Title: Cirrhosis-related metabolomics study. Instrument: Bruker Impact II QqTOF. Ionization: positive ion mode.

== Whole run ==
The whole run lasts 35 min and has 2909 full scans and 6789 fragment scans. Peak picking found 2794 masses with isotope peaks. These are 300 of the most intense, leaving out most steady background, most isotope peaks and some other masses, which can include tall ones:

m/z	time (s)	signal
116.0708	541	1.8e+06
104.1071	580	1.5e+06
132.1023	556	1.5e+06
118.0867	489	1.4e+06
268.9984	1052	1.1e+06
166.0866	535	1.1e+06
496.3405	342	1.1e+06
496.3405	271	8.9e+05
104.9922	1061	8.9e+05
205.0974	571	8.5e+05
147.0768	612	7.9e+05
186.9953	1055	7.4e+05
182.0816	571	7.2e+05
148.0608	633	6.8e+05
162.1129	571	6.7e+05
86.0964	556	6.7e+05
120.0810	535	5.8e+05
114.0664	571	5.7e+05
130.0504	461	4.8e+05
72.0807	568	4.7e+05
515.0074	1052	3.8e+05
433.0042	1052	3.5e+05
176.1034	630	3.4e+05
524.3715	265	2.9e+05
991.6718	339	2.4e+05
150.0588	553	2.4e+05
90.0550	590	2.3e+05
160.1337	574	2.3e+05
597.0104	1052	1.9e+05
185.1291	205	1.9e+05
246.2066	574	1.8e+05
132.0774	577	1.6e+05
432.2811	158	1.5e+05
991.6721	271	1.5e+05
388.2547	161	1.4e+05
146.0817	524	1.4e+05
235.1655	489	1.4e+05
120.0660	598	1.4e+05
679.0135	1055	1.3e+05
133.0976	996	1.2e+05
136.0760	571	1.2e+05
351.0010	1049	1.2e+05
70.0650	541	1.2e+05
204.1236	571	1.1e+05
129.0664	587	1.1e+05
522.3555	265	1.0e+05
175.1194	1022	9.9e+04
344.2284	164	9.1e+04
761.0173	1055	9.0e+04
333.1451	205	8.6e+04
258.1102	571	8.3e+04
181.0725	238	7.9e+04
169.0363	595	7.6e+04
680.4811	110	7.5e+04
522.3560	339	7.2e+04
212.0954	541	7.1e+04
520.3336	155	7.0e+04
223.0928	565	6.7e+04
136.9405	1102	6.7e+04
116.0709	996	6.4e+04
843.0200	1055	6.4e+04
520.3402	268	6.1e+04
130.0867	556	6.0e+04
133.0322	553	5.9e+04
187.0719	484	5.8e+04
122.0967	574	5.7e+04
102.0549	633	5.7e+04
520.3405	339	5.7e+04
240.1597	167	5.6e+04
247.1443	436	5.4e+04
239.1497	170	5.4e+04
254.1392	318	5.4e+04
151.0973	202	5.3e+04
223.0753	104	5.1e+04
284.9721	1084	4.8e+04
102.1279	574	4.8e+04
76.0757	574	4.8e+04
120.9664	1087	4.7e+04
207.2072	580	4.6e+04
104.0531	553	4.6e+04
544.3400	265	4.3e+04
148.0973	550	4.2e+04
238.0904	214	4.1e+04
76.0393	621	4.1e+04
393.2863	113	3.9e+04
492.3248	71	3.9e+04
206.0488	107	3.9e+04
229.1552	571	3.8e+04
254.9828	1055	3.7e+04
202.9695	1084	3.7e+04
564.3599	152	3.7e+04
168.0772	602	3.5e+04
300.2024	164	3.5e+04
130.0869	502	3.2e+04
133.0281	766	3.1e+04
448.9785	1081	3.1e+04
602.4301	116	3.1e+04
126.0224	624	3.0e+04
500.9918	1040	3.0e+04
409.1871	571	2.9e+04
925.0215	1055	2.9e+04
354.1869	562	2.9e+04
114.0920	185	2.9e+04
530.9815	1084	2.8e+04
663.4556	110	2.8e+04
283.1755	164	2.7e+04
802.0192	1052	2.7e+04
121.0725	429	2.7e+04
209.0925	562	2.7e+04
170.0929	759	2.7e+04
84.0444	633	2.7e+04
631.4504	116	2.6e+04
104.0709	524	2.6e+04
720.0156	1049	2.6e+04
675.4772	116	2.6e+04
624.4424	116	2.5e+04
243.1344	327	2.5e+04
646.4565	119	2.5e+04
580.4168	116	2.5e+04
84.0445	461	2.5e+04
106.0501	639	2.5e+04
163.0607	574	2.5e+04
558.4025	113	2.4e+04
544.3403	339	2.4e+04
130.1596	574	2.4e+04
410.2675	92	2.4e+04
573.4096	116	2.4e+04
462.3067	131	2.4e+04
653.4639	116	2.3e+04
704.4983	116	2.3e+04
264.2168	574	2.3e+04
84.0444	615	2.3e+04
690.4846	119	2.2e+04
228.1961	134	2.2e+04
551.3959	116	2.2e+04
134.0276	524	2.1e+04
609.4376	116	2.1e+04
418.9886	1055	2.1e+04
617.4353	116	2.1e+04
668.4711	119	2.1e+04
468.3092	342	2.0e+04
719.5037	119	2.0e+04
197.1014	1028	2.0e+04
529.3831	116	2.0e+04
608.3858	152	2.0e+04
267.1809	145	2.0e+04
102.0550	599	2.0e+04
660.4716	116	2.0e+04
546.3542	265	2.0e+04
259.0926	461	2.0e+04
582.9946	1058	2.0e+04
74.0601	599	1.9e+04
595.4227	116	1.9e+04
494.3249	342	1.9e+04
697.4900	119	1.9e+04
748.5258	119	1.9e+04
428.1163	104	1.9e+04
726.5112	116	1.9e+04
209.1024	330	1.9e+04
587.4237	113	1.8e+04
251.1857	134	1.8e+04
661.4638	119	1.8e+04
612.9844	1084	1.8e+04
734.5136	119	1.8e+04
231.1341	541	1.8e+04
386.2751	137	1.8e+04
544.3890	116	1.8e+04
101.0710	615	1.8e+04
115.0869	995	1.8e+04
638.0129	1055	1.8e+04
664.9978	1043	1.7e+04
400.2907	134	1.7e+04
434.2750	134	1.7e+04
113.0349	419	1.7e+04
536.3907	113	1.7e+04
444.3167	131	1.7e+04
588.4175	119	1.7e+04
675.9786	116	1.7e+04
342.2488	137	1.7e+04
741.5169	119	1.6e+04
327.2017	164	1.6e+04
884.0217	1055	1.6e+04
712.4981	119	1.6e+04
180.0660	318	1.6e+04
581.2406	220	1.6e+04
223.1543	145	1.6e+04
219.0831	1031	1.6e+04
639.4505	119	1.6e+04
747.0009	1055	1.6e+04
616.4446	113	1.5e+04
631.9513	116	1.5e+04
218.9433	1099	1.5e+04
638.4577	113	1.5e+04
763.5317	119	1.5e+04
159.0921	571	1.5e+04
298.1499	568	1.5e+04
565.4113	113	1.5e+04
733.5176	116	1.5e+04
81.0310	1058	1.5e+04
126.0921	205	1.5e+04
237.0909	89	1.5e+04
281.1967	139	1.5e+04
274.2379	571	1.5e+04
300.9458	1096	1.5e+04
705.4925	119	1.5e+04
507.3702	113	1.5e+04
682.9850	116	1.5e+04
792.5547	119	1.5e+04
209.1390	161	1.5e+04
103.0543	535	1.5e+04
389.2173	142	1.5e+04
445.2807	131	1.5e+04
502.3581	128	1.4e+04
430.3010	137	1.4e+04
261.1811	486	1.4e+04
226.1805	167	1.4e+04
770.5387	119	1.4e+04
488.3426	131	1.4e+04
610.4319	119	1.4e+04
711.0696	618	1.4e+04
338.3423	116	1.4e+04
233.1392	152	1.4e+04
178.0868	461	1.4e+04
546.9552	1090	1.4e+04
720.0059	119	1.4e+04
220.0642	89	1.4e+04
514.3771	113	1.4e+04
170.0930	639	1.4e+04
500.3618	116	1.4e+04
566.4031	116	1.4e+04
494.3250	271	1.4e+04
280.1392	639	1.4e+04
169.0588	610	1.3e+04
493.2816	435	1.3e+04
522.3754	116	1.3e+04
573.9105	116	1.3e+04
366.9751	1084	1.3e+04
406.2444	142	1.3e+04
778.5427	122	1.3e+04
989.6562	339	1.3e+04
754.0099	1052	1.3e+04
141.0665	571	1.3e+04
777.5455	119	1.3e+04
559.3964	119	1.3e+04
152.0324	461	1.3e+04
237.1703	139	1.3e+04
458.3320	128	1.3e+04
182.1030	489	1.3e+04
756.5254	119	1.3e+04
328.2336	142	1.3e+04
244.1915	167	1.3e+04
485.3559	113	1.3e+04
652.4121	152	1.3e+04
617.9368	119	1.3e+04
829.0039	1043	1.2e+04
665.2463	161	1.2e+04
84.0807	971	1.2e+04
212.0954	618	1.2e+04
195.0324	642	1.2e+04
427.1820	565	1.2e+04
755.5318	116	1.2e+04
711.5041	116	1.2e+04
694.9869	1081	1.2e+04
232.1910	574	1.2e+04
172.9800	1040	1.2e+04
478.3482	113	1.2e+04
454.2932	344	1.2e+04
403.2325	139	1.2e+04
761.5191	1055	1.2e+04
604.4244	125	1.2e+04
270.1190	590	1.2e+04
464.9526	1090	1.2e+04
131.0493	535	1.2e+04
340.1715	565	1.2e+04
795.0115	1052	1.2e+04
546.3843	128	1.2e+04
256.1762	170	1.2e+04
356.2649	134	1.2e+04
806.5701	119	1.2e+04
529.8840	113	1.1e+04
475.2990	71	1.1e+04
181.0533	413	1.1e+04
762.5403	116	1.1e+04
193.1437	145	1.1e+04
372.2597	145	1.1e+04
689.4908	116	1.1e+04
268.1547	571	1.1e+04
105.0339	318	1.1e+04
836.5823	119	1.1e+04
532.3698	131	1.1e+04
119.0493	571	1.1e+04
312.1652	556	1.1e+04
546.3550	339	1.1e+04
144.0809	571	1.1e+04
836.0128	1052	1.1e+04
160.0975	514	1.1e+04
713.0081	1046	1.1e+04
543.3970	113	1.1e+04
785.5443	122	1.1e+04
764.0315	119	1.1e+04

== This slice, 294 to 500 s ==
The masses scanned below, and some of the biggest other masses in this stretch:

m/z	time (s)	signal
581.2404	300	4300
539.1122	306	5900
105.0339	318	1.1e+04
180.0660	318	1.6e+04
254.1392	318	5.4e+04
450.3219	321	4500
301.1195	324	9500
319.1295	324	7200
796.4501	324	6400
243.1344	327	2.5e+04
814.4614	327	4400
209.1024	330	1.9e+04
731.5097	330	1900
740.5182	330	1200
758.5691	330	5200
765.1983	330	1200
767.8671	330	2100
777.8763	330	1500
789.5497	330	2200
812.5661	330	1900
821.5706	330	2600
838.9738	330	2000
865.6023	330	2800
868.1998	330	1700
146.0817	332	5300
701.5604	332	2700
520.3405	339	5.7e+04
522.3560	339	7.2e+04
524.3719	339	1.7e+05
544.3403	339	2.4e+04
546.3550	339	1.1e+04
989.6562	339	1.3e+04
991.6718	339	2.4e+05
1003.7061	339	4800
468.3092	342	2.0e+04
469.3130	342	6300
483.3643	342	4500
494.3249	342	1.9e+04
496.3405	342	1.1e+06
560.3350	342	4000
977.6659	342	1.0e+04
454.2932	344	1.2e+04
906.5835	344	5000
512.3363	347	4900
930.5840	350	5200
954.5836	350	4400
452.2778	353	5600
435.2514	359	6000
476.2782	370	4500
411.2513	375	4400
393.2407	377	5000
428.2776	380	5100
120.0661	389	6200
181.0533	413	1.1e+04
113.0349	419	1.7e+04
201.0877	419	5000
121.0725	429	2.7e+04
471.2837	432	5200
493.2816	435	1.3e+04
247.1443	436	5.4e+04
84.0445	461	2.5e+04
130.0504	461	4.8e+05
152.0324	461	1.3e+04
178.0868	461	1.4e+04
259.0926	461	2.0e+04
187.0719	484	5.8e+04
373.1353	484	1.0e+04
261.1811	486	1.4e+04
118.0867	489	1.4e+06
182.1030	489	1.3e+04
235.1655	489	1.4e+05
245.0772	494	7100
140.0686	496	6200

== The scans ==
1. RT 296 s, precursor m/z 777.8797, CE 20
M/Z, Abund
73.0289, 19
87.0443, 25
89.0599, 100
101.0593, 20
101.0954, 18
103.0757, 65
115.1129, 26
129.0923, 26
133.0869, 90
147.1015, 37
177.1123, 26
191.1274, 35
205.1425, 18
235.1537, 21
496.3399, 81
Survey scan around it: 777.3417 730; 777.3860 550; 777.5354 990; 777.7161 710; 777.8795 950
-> Fragments with one fitting formula: 89.0599 C4H9O2+, 87.0443 C4H7O2+, 73.0289 C3H5O2+. Formula: undetermined. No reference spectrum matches. The spectrum may be mixed.

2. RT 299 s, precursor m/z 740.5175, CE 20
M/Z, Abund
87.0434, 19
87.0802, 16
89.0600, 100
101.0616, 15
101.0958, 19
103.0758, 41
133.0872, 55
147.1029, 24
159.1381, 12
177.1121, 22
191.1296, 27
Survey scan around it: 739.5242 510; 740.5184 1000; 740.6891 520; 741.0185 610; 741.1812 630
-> Fragments with one fitting formula: 101.0616 C5H9O2+, 89.0600 C4H9O2+, 87.0434 C4H7O2+. Ranked ion formulas (unconfirmed): C37H74NO13+, score 0.48. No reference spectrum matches. The spectrum may be mixed.

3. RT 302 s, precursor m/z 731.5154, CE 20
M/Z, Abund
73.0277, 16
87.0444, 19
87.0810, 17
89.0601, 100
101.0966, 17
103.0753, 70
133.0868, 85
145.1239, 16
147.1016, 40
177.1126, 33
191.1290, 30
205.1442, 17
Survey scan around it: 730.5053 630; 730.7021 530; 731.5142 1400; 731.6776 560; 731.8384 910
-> Fragments with one fitting formula: 89.0601 C4H9O2+, 87.0444 C4H7O2+, 73.0277 C3H5O2+. Ranked ion formulas (unconfirmed): C36H75O14+, score 0.44; C43H71O9+, score 0.12. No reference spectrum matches. The spectrum may be mixed.

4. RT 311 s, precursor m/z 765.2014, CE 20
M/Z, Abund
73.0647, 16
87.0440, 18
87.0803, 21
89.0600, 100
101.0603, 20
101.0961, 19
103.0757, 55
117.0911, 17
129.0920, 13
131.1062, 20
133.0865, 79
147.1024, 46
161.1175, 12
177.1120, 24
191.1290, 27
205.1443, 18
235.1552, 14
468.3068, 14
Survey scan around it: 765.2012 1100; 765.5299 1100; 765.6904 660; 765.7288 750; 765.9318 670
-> Fragments with one fitting formula: 89.0600 C4H9O2+, 87.0440 C4H7O2+. Formula: undetermined. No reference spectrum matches. The spectrum may be mixed.

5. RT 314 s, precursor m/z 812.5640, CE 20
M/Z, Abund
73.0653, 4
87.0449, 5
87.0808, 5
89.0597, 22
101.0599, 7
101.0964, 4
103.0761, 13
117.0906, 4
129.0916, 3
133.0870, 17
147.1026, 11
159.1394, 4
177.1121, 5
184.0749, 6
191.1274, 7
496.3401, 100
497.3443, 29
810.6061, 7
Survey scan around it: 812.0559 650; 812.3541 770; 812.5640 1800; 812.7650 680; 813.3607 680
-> Fragments with one fitting formula: 89.0597 C4H9O2+, 87.0449 C4H7O2+. Formula: undetermined. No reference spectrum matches. The spectrum may be mixed.

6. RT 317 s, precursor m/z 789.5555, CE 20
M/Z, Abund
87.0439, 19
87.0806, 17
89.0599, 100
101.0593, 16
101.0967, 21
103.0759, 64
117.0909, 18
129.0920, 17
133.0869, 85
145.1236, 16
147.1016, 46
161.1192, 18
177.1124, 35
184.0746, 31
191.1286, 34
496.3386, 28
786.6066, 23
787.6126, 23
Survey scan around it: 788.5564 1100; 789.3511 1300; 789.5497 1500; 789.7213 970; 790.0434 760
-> Fragments with one fitting formula: 89.0599 C4H9O2+, 87.0439 C4H7O2+. Formula: undetermined. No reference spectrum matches. The spectrum may be mixed.

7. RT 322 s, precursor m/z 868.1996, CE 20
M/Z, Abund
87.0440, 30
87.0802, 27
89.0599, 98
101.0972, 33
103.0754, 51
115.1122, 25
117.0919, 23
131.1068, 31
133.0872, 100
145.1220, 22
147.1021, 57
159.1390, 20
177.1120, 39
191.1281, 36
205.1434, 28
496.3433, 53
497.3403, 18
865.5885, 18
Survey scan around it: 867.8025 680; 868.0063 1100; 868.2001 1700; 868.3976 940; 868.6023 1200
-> Fragments with one fitting formula: 89.0599 C4H9O2+, 87.0440 C4H7O2+. Formula: undetermined. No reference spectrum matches. The spectrum may be mixed.

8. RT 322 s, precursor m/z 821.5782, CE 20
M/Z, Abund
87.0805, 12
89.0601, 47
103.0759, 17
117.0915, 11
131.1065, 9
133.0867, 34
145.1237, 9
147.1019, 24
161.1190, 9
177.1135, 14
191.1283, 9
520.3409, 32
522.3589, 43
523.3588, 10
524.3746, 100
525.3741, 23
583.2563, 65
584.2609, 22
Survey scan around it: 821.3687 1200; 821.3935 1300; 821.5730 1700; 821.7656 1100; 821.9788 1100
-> Fragments with one fitting formula: 89.0601 C4H9O2+. Formula: undetermined. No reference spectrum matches. The spectrum may be mixed.

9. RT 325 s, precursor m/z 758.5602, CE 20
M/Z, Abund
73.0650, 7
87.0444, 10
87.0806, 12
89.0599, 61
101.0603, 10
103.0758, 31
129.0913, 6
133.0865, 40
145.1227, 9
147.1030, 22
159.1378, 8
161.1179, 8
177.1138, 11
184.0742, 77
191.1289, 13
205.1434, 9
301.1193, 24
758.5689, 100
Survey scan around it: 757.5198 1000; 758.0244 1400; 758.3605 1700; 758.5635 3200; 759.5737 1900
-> Fragments with one fitting formula: 89.0599 C4H9O2+, 87.0444 C4H7O2+. Formula: undetermined. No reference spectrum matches. The spectrum may be mixed.

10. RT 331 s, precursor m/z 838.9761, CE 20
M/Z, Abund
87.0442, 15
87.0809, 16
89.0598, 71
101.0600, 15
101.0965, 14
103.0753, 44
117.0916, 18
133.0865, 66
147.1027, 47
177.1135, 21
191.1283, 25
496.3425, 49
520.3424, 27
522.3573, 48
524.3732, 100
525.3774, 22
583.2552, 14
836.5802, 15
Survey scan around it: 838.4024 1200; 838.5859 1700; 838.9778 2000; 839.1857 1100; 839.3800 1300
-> Fragments with one fitting formula: 89.0598 C4H9O2+, 87.0442 C4H7O2+. Formula: undetermined. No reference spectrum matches. The spectrum may be mixed.

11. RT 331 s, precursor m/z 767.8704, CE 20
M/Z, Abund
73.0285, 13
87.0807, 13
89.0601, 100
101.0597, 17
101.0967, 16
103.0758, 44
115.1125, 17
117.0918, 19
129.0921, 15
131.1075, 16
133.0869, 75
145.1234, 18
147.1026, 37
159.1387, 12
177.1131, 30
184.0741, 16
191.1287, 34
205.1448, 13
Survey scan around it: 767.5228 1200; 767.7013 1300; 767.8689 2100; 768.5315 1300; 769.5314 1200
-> Fragments with one fitting formula: 89.0601 C4H9O2+, 73.0285 C3H5O2+. Formula: undetermined. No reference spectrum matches. The spectrum may be mixed.

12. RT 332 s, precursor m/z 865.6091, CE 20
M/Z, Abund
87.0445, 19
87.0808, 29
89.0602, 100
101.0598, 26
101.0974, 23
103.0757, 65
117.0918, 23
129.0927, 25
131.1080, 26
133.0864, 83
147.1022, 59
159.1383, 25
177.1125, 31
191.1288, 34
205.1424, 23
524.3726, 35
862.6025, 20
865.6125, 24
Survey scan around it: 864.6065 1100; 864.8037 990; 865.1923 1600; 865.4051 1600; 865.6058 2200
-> Fragments with one fitting formula: 89.0602 C4H9O2+, 87.0445 C4H7O2+. Formula: undetermined. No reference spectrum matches. The spectrum may be mixed.

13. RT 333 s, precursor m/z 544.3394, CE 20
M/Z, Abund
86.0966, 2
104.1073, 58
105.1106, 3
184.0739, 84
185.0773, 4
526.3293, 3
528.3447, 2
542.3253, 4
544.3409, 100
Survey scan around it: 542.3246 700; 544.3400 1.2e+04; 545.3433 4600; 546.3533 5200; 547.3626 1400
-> Probably LPC 20:4, C28H50NO7P, as [M+H]+.
Annotated peaks:
- m/z 104.1073 C5H14NO+
- m/z 184.0739 C5H15NO4P+
- m/z 526.3293 C28H49NO6P+ (loss of H2O)
- m/z 544.3409 precursor

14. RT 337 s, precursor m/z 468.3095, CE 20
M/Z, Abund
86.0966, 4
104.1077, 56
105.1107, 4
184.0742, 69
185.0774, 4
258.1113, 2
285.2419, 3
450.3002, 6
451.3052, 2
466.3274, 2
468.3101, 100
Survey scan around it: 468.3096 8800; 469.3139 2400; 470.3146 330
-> Fragments are those of a lysophosphatidylcholine. Mass fits LPC 14:0, C22H46NO7P, as [M+H]+. The spectrum gives chain length, not branching or attachment site.
Annotated peaks:
- m/z 86.0966 C5H12N+
- m/z 104.1077 C5H14NO+
- m/z 285.2419 C17H33O3+
- m/z 450.3002 C22H45NO6P+ (loss of H2O)
- m/z 468.3101 precursor

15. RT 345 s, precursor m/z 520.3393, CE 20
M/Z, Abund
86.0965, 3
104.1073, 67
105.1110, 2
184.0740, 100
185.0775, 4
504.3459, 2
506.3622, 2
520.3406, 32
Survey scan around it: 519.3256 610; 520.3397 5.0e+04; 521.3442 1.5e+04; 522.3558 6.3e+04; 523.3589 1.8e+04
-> lysophosphatidylcholine; LPC 18:2; C26H50NO7P; [M+H]+.
Annotated peaks:
- m/z 104.1073 C5H14NO+
- m/z 520.3406 precursor

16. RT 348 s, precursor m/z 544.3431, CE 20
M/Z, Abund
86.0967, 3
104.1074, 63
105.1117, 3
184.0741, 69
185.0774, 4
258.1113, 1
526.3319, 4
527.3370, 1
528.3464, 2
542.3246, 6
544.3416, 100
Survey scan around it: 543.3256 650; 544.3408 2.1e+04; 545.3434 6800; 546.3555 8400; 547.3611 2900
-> Fragments are those of a lysophosphatidylcholine. Mass fits LPC 20:4, C28H50NO7P, as [M+H]+.
Annotated peaks:
- m/z 86.0967 C5H12N+
- m/z 104.1074 C5H14NO+
- m/z 526.3319 C28H49NO6P+ (loss of H2O)
- m/z 544.3416 precursor

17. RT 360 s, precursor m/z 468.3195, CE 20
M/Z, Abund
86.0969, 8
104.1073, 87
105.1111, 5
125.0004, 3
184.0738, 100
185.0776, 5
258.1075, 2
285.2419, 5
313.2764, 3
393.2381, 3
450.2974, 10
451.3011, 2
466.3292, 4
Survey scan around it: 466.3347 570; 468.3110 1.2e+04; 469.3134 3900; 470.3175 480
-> Fragments with one fitting formula: 104.1073 C5H14NO+, 86.0969 C5H12N+. Formula: undetermined. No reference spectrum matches.

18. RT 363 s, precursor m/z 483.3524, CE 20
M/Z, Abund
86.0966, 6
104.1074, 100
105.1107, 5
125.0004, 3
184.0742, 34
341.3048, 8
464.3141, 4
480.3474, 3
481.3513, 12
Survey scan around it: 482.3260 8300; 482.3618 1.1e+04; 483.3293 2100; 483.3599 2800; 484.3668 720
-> Fragments with one fitting formula: 104.1074 C5H14NO+, 86.0966 C5H12N+. Formula: undetermined. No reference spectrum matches.

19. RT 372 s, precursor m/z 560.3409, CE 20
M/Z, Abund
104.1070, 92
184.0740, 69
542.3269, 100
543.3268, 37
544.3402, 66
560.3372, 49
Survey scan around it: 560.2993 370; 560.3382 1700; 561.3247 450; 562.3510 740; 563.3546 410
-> Probably LPC 20:4;O, C28H50NO8P, as [M+H]+.
Annotated peaks:
- m/z 104.1070 C5H14NO+
- m/z 542.3269 C28H49NO7P+ (loss of H2O)
- m/z 560.3372 precursor

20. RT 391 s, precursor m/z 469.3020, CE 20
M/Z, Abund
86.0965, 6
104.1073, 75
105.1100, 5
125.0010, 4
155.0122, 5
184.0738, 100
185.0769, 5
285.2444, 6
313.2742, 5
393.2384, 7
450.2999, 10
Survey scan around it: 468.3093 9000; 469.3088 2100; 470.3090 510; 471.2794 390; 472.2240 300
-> Fragments with one fitting formula: 104.1073 C5H14NO+, 86.0965 C5H12N+. Formula: undetermined. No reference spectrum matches.

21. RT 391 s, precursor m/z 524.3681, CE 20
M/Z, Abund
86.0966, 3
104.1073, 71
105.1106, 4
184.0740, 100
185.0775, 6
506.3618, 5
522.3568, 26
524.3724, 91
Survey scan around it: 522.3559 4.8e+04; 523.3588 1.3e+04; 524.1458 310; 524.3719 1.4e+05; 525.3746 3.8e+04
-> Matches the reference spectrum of LPC 18:0: C26H54NO7P, ion [M+H]+.
Annotated peaks:
- m/z 86.0966 C5H12N+
- m/z 104.1073 C5H14NO+
- m/z 506.3618 C26H53NO6P+ (loss of H2O)
- m/z 524.3724 precursor

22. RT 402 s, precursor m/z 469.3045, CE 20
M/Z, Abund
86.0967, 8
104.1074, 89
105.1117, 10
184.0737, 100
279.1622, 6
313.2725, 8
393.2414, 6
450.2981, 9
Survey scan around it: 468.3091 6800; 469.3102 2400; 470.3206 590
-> Fragments with one fitting formula: 104.1074 C5H14NO+, 86.0967 C5H12N+. Formula: undetermined. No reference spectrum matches.

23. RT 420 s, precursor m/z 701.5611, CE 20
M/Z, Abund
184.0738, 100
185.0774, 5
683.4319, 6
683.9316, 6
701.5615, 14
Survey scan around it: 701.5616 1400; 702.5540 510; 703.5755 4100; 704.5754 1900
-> [M+H]+ of SM 34:2;O2, C39H77N2O6P.
Annotated peaks:
- m/z 184.0738 C5H15NO4P+
- m/z 701.5615 precursor

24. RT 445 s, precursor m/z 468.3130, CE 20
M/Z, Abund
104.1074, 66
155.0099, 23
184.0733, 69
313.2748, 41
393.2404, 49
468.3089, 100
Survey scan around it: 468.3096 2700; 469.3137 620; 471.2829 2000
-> Tentative composition C22H47NO7P+.
Annotated peaks:
- m/z 104.1074 C5H14NO+
- m/z 155.0099 C3H8O5P+
- m/z 184.0733 C5H15NO4P+
- m/z 313.2748 C19H37O3+
- m/z 393.2404 C19H38O6P+ (loss of C3H9NO)
- m/z 468.3089 precursor

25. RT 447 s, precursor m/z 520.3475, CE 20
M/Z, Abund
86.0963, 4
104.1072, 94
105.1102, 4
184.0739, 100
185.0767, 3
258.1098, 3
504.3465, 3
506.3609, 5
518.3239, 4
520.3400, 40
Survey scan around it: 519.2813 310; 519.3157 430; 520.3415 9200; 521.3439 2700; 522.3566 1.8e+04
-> Likely formula C26H50NO7P ([M+H]+, ion C26H51NO7P+). Class: Glycerophospholipids.
Annotated peaks:
- m/z 86.0963 C5H12N+
- m/z 104.1072 C5H14NO+
- m/z 184.0739 C5H15NO4P+
- m/z 520.3400 precursor

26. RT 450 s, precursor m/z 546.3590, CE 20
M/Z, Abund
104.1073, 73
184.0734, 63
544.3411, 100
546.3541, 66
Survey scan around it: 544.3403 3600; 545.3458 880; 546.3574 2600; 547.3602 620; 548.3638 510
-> This mass peaks at the same time as that of scan 21, and together they fit one molecule, C26H54NO7P, as [M+H]+ there and [M+Na]+ here. That would make the ion C26H54NNaO7P+.
Annotated peaks:
- m/z 104.1073 C5H14NO+
- m/z 546.3541 precursor

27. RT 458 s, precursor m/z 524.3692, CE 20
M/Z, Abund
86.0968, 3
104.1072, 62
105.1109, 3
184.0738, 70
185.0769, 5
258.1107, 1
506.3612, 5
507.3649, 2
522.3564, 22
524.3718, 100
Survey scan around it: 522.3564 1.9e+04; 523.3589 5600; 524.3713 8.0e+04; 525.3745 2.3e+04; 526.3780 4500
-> LPC 18:0, C26H54NO7P, [M+H]+; lysophosphatidylcholine by its class-specific fragments. Branching and the place of the chain on the backbone are not determined.
Annotated peaks:
- m/z 104.1072 C5H14NO+
- m/z 184.0738 C5H15NO4P+
- m/z 506.3612 C26H53NO6P+ (loss of H2O)
- m/z 524.3718 precursor

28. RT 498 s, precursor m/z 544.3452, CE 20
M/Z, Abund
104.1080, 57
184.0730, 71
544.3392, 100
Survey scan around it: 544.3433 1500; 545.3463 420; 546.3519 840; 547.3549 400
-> Probably LPC 20:4, C28H50NO7P, as [M+H]+.
Annotated peaks:
- m/z 104.1080 C5H14NO+
- m/z 184.0730 C5H15NO4P+
- m/z 544.3392 precursor

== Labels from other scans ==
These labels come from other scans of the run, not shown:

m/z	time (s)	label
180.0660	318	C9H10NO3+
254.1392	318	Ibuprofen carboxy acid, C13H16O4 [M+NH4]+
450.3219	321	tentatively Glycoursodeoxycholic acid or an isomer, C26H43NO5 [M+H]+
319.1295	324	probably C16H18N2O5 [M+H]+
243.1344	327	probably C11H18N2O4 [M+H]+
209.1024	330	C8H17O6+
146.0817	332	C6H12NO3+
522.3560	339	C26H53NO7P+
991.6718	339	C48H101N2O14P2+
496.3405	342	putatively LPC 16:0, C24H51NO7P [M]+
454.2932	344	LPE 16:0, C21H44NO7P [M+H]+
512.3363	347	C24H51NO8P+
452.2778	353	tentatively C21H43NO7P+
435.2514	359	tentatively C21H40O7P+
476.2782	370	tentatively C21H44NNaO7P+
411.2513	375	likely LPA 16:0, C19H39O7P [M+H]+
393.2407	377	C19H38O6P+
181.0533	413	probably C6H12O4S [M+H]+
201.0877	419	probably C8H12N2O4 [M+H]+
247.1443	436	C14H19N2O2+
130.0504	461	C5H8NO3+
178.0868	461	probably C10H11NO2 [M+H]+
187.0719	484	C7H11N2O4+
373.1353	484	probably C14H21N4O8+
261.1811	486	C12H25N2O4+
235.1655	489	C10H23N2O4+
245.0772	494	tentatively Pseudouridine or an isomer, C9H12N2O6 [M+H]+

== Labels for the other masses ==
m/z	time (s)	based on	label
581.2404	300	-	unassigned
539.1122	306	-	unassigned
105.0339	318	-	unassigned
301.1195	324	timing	probably [M+H-H2O]+ of the molecule that gives 319.1295 (C16H18N2O5)
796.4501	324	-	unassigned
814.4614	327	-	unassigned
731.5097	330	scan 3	unassigned
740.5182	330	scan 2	unassigned
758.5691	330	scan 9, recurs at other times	unassigned (perhaps background, or a peak's tail)
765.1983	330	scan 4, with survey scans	probably an isotope peak of 764.8695
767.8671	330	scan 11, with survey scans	probably an isotope peak of 767.5321
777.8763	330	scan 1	unassigned
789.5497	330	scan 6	unassigned
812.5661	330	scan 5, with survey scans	probably an isotope peak of 812.2250
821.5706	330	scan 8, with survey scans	probably an isotope peak of 821.2361
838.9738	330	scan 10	unassigned
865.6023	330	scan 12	unassigned
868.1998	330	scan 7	unassigned
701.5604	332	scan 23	SM 34:2;O2, C39H77N2O6P [M+H]+
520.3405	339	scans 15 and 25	LPC 18:2, C26H50NO7P [M+H]+
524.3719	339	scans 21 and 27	putatively LPC 18:0, C26H54NO7P [M+H]+
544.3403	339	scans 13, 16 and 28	likely LPC 20:4, C28H50NO7P [M+H]+
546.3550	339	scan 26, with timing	probably [M+Na]+ of the molecule that gives 524.3719 (putatively LPC 18:0)
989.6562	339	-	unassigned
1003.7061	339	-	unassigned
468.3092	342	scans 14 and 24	LPC 14:0, C22H46NO7P [M+H]+
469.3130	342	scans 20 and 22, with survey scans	probably an isotope peak of 468.3092
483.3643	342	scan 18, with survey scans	probably an isotope peak of 482.3611
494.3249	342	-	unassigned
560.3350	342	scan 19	likely LPC 20:4;O, C28H50NO8P [M+H]+
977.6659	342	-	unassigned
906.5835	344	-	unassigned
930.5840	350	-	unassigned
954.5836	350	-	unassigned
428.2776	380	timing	probably [M+NH4]+ of the molecule that gives 411.2513 (likely LPA 16:0)
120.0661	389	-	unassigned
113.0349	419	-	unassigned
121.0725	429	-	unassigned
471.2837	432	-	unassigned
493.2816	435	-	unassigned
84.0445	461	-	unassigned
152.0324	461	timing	probably [M+Na]+ of the molecule that gives 130.0504 (C5H7NO3)
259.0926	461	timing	probably [2M+H]+ of the molecule that gives 130.0504 (C5H7NO3)
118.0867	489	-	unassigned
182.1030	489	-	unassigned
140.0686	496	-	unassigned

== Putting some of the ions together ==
- At 324 s, 2 masses probably come from one molecule, C16H18N2O5: 319.1295 [M+H]+ and 301.1195 [M+H-H2O]+.
- At 339 s, 2 masses probably come from one molecule, putatively LPC 18:0 (C26H54NO7P): 524.3719 [M+H]+ and 546.3550 [M+Na]+.
- At 375 s, 2 masses probably come from one molecule, likely LPA 16:0 (C19H39O7P): 411.2513 [M+H]+ and 428.2776 [M+NH4]+.
- At 461 s, 3 masses probably come from one molecule, C5H7NO3: 130.0504 [M+H]+, 152.0324 [M+Na]+ and 259.0926 [2M+H]+.